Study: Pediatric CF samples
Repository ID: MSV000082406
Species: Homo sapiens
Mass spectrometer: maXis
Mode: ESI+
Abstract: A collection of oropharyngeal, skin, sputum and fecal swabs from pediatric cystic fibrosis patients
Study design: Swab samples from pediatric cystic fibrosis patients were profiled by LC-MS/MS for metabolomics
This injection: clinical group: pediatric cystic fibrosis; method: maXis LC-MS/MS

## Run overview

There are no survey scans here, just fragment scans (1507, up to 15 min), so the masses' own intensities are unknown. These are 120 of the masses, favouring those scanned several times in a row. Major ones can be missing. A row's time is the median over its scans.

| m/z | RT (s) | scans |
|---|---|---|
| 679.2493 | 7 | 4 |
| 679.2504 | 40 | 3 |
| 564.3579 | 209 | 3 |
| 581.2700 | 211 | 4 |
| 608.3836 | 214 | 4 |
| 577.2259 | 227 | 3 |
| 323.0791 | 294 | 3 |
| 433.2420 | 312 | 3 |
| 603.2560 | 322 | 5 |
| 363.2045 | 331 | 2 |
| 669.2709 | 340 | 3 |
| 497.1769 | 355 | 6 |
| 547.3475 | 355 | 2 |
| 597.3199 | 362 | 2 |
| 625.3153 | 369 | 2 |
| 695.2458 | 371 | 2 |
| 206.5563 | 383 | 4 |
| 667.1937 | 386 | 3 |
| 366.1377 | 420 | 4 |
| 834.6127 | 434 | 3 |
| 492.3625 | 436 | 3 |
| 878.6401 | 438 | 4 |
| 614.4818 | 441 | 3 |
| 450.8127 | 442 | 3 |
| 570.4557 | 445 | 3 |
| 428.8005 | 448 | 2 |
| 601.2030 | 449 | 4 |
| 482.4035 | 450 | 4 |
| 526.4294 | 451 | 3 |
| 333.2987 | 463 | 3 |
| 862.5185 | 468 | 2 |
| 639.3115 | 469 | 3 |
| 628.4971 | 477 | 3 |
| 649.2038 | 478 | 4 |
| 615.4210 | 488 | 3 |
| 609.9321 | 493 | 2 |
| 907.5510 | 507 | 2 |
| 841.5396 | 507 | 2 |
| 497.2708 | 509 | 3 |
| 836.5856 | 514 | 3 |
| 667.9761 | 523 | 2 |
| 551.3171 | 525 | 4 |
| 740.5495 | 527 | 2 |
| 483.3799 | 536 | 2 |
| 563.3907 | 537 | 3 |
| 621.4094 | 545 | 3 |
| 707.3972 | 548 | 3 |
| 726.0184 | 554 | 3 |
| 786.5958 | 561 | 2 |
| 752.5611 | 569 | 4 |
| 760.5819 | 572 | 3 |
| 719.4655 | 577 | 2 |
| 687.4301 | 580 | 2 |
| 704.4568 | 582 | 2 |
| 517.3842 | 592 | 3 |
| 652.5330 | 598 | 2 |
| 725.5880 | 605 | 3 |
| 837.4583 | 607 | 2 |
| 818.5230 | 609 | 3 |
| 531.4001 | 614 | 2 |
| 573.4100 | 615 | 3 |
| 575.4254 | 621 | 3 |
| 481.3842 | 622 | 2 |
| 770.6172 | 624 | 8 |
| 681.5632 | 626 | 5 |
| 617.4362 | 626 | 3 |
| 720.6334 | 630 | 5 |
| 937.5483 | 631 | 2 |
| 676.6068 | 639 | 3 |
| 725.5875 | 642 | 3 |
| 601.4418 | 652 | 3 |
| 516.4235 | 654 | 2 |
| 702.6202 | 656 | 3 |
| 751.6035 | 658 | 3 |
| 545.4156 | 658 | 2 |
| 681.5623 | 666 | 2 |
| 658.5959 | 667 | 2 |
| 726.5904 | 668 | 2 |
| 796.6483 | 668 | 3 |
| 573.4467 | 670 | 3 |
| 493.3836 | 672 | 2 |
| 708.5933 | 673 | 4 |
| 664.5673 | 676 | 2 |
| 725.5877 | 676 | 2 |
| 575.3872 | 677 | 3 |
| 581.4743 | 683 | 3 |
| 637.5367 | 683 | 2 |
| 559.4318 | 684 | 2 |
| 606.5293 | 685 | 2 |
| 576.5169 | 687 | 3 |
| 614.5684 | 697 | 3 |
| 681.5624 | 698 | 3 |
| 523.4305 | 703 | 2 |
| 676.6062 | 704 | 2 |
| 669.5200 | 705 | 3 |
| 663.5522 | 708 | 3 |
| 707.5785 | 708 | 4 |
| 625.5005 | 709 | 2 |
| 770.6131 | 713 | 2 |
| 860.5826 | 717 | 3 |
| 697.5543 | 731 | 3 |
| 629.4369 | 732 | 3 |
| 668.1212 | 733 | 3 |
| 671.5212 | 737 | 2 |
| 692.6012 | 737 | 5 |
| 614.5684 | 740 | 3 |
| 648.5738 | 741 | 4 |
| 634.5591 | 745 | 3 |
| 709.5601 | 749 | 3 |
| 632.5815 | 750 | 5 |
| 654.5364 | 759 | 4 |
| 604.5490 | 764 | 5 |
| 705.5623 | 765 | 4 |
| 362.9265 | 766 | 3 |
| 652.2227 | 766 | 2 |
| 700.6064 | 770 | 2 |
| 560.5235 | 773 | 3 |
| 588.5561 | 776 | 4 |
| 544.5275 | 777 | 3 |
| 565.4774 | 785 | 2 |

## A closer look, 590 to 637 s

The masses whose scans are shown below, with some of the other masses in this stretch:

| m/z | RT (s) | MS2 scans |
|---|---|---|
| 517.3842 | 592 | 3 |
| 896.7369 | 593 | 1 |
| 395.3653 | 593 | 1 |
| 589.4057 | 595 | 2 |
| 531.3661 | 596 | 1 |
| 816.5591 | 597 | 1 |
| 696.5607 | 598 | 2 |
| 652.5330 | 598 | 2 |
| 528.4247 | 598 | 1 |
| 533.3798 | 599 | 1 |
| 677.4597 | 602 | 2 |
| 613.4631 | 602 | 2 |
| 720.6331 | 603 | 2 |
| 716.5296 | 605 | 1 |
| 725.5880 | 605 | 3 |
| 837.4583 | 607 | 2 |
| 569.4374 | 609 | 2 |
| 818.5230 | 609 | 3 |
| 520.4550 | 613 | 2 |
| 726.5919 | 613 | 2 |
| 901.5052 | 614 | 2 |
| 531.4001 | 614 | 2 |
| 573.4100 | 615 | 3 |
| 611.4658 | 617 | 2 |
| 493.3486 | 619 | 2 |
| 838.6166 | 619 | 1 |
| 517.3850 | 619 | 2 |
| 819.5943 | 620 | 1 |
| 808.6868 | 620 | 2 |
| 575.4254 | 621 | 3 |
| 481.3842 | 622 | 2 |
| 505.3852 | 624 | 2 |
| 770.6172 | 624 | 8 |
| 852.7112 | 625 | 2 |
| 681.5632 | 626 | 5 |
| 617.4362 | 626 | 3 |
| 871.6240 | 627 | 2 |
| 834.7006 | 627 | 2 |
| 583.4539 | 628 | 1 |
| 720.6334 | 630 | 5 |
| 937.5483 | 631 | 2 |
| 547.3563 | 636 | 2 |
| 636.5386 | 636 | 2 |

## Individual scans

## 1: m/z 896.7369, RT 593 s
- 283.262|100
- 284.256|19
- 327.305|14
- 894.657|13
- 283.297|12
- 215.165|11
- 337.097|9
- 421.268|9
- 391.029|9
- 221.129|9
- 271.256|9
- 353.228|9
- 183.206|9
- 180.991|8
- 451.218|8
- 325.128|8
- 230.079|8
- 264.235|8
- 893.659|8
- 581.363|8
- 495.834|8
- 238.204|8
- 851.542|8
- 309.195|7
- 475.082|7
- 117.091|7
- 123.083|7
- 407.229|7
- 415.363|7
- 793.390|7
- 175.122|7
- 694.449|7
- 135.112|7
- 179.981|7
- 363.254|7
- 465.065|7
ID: Low-mass fragments fit 135.112 C5H15N2O2+, 117.091 C6H13O2+.

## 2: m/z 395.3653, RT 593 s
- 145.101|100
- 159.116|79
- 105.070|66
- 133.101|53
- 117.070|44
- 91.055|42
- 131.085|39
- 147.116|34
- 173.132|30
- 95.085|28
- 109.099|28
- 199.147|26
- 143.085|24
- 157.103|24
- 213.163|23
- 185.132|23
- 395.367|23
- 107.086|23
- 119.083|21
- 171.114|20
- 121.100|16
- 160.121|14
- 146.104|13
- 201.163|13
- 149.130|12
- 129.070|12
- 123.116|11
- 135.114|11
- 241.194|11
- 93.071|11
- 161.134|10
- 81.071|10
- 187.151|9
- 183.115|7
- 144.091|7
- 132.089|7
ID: Ion formula probably C29H47+. Class: Steroids and steroid derivatives.
Annotated peaks:
91.055 C7H7+
95.085 C7H11+
105.070 C8H9+
107.086 C8H11+
117.070 C9H9+
121.100 C9H13+
123.116 C9H15+
129.070 C10H9+
131.085 C10H11+
133.101 C10H13+
143.085 C11H11+
145.101 C11H13+
147.116 C11H15+
159.116 C12H15+
173.132 C13H17+
185.132 C14H17+
199.147 C15H19+
201.163 C15H21+
213.163 C16H21+
241.194 C18H25+
395.367 C29H47+ precursor
Structure candidates, most likely first:
Ikshusterol, CCC(CCC(C)C1CCC2C3C(O)C=C4CC(O)CCC4(C)C3CCC12C)C(C)C as [M+H-2H2O]+, p=19%
Stigmast-4-ene-3,6-diol, CCC(CCC(C)C1CCC2C3CC(O)C4=CC(O)CCC4(C)C3CCC12C)C(C)C as [M+H-2H2O]+, p=4%
CCC(CCC(C)C1CCC2C3C=CC4=CC=CCC4(C)C3CCC12C)C(C)C as [M+H]+, p=4%
something else, p=73%

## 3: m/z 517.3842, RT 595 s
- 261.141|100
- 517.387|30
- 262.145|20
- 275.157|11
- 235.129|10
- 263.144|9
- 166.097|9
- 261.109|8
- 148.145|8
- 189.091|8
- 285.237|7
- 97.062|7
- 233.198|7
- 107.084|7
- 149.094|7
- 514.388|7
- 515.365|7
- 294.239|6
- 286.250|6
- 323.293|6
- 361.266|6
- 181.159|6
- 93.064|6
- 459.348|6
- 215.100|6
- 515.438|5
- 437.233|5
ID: The ion is C30H54NaO5+. A better scan would help confirm this. Much of the strong signal is not assigned to this ion.

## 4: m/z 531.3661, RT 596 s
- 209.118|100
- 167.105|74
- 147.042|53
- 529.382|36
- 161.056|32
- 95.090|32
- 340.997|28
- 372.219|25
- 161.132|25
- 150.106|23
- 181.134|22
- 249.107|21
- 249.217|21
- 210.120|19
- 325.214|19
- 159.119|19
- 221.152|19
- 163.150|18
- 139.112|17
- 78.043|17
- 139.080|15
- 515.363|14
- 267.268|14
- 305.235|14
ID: Ion formula probably C30H52NaO6+. A better scan would help confirm this.

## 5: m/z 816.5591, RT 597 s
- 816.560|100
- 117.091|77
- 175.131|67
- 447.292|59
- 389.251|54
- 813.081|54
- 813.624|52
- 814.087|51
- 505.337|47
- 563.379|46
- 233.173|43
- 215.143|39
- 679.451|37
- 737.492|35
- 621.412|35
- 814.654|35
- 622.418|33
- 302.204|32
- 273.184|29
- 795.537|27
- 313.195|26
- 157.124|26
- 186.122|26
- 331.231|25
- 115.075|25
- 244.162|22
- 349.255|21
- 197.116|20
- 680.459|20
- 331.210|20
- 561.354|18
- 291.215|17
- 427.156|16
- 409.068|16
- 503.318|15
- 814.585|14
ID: Low-mass fragments fit 117.091 C6H13O2+, 115.075 C6H11O2+.

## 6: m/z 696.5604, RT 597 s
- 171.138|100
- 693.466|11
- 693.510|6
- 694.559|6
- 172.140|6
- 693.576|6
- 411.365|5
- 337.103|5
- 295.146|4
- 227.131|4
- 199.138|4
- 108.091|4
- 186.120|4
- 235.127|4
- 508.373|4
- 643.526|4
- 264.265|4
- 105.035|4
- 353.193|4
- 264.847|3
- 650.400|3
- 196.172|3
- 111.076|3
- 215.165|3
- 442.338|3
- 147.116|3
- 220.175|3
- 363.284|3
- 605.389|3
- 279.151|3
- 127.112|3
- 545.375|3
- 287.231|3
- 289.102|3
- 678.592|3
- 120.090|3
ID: Ion formula probably C37H78NO10+.
Annotated peaks:
171.138 C10H19O2+

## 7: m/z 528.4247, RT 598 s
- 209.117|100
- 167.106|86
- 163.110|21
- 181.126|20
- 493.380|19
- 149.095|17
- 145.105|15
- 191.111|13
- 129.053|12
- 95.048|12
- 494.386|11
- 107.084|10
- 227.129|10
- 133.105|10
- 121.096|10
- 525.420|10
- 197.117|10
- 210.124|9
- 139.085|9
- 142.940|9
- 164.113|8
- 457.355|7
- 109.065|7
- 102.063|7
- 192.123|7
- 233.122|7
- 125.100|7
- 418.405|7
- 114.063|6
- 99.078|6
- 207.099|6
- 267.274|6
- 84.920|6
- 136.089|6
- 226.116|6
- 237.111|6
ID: C30H58NO6+; most likely C30H54O6 as [M+NH4]+. No structure assigned. A better scan would help confirm this.
Annotated peaks:
95.048 C6H7O+
107.084 C8H11+
109.065 C7H9O+
129.053 C6H9O3+
149.095 C10H13O+
167.106 C10H15O2+
192.123 C8H18NO4+
197.117 C11H17O3+
209.117 C12H17O3+
227.129 C15H17NO+•
237.111 C13H17O4+
418.405 C28H52NO+

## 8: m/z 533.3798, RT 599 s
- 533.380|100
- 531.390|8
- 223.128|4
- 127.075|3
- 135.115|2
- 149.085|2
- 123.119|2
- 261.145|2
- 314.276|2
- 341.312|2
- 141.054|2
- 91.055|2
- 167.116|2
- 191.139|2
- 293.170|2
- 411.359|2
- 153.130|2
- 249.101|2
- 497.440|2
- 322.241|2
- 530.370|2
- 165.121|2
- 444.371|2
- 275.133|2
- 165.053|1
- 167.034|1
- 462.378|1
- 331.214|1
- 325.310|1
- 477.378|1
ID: Appears at about the same time as scan 7, and the two masses fit one molecule, C30H54O6, as [M+NH4]+ there and [M+Na]+ here. So this ion is probably C30H54NaO6+.

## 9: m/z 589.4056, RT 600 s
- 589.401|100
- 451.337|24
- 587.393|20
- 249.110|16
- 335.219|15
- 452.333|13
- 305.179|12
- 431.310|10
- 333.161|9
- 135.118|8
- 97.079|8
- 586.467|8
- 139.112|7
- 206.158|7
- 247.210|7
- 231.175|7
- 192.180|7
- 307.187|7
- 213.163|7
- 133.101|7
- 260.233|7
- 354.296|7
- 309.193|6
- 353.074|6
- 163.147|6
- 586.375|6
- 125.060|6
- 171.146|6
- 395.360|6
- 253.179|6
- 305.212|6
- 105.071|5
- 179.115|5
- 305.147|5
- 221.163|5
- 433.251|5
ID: Low-mass fragments fit 163.147 C12H19+, 133.101 C10H13+, 125.060 C7H9O2+.

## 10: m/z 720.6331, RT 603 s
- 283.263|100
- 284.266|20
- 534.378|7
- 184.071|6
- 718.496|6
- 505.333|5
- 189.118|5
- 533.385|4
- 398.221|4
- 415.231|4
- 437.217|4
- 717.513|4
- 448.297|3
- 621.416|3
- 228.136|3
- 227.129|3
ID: [M+NH4]+ of C41H82O8; a weak lead is CCCCCCCCCCCCCCCC(=O)OCCOCCOCCOCCOCCOCCOCCCCCCCCCCCCC or something close to it. A better scan would help confirm this.
Annotated peaks:
283.263 C18H35O2+

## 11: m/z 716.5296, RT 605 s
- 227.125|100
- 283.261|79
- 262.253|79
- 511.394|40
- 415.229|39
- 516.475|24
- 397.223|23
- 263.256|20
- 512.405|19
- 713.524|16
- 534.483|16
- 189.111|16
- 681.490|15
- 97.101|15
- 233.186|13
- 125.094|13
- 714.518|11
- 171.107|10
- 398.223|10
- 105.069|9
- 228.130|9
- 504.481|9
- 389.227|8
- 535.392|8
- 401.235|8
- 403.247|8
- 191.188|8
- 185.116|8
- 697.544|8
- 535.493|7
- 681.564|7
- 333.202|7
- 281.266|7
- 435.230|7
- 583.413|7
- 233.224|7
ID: Ion formula probably C39H74NO10+.
Annotated peaks:
97.101 C7H13+
105.069 C8H9+
189.111 C9H17O4+
262.253 C18H32N+
283.261 C18H35O2+
401.235 C17H37O10+
415.229 C21H35O8+
516.475 C34H62NO2+
681.490 C39H69O9+ loss of H2O + NH3

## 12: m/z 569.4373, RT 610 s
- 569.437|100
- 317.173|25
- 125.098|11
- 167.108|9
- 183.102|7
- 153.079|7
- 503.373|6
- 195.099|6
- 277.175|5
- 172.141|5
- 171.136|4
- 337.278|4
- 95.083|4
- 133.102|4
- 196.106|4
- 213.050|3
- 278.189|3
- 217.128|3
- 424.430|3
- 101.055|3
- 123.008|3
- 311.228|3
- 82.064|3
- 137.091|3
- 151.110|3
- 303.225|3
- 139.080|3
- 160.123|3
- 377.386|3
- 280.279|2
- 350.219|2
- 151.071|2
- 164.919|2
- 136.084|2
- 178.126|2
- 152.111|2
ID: Low-mass fragments fit 82.064 C5H8N+.

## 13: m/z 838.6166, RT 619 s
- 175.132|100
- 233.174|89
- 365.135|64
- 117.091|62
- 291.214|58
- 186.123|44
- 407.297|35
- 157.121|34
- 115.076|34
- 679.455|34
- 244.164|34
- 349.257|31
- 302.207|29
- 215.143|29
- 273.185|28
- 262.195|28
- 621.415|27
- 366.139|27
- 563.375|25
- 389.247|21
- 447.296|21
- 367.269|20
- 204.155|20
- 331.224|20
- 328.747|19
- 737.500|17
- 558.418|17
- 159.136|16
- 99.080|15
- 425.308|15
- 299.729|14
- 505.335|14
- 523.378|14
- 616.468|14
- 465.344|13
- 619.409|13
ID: Low-mass fragments fit 117.091 C6H13O2+, 115.076 C6H11O2+, 99.080 C6H11O+.

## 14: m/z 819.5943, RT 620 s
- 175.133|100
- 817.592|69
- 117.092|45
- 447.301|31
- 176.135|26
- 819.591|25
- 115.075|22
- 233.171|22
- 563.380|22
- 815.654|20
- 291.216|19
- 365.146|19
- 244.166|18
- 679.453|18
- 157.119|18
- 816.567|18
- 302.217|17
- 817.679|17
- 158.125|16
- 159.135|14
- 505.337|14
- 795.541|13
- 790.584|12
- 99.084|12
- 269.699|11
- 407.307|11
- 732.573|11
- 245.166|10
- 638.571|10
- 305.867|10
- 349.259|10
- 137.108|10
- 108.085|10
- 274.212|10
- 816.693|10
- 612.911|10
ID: Ion formula probably C46H84NaO10+. Another ion of the same compound would help confirm this.

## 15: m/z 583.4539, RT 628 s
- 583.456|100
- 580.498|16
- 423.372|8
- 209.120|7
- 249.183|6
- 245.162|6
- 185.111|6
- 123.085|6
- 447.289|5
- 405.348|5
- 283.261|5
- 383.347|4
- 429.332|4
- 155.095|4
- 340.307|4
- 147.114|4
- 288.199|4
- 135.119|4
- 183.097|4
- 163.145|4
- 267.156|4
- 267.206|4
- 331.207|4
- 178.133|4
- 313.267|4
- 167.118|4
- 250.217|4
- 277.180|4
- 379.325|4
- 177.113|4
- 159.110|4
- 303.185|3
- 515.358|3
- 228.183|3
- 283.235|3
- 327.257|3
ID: Low-mass fragments fit 167.118 C9H15N2O+.

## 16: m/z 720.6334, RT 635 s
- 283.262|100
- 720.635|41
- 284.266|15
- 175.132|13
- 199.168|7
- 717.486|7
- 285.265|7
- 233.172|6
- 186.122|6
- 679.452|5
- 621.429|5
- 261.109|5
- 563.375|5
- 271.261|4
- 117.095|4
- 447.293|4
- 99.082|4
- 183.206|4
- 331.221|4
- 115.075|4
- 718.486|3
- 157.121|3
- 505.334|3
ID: [M+NH4]+ of C41H82O8; a weak lead is CCCCCCCCCCCCCCCC(=O)OCCOCCOCCOCCOCCOCCOCCCCCCCCCCCCC or something close to it. A better scan would help confirm this.
Annotated peaks:
175.132 C9H19O3+
199.168 C12H23O2+
283.262 C18H35O2+
720.635 C41H86NO8+ precursor

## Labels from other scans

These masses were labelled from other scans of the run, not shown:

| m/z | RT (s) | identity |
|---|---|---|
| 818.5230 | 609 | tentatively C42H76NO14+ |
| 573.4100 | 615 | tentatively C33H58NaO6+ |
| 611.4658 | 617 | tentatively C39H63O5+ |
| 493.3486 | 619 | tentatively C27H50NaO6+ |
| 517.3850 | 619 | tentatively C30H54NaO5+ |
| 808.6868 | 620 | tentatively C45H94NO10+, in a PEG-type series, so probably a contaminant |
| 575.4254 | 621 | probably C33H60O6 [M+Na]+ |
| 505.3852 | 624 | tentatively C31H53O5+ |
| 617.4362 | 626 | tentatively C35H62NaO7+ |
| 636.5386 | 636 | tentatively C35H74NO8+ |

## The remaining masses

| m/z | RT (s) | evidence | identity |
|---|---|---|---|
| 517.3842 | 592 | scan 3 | probably C30H54NaO5+ (the spectrum may be mixed) |
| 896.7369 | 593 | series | probably a PEG-type polymer or detergent, one of a series with steps of C2H4O |
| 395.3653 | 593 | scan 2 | tentatively C29H47+ |
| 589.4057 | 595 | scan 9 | unknown |
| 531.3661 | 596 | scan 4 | tentatively C30H52NaO6+ |
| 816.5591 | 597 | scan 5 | unknown |
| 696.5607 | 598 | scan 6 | tentatively C37H78NO10+ |
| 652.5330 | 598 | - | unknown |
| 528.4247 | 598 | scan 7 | probably C30H54O6 [M+NH4]+ |
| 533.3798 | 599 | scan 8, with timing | probably [M+Na]+ of the molecule that gives 528.4247 (C30H54O6) |
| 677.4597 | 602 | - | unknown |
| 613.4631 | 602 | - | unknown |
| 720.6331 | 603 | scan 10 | tentatively CCCCCCCCCCCCCCCC(=O)OCCOCCOCCOCCOCCOCCOCCCCCCCCCCCCC or an isomer, C41H82O8 [M+NH4]+, usually a lab contaminant |
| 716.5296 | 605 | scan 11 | tentatively C39H74NO10+ |
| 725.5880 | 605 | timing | probably [M+Na]+ of the molecule that gives 720.6331 (C41H82O8), usually a lab contaminant |
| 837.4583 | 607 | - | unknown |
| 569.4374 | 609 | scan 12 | unknown |
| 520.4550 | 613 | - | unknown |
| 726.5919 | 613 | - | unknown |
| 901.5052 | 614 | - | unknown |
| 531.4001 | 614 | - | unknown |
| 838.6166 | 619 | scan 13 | unknown |
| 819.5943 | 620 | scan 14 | tentatively C46H84NaO10+ |
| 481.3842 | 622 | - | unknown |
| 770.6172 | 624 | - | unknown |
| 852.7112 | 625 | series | probably a PEG-type polymer or detergent, one of a series with steps of C2H4O |
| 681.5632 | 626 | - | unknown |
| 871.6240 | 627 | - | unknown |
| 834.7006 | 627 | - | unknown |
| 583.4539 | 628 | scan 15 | unknown |
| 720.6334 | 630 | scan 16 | tentatively CCCCCCCCCCCCCCCC(=O)OCCOCCOCCOCCOCCOCCOCCCCCCCCCCCCC or an isomer, C41H82O8 [M+NH4]+, usually a lab contaminant |
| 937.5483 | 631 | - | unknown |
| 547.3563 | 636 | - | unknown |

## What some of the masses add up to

- At 598 s, 2 masses probably come from one molecule, C30H54O6: 528.4247 [M+NH4]+ and 533.3798 [M+Na]+.
- At 603 s, 2 masses probably come from one molecule, tentatively CCCCCCCCCCCCCCCC(=O)OCCOCCOCCOCCOCCOCCOCCCCCCCCCCCCC or an isomer (C41H82O8), usually a lab contaminant: 720.6331 [M+NH4]+ and 725.5880 [M+Na]+.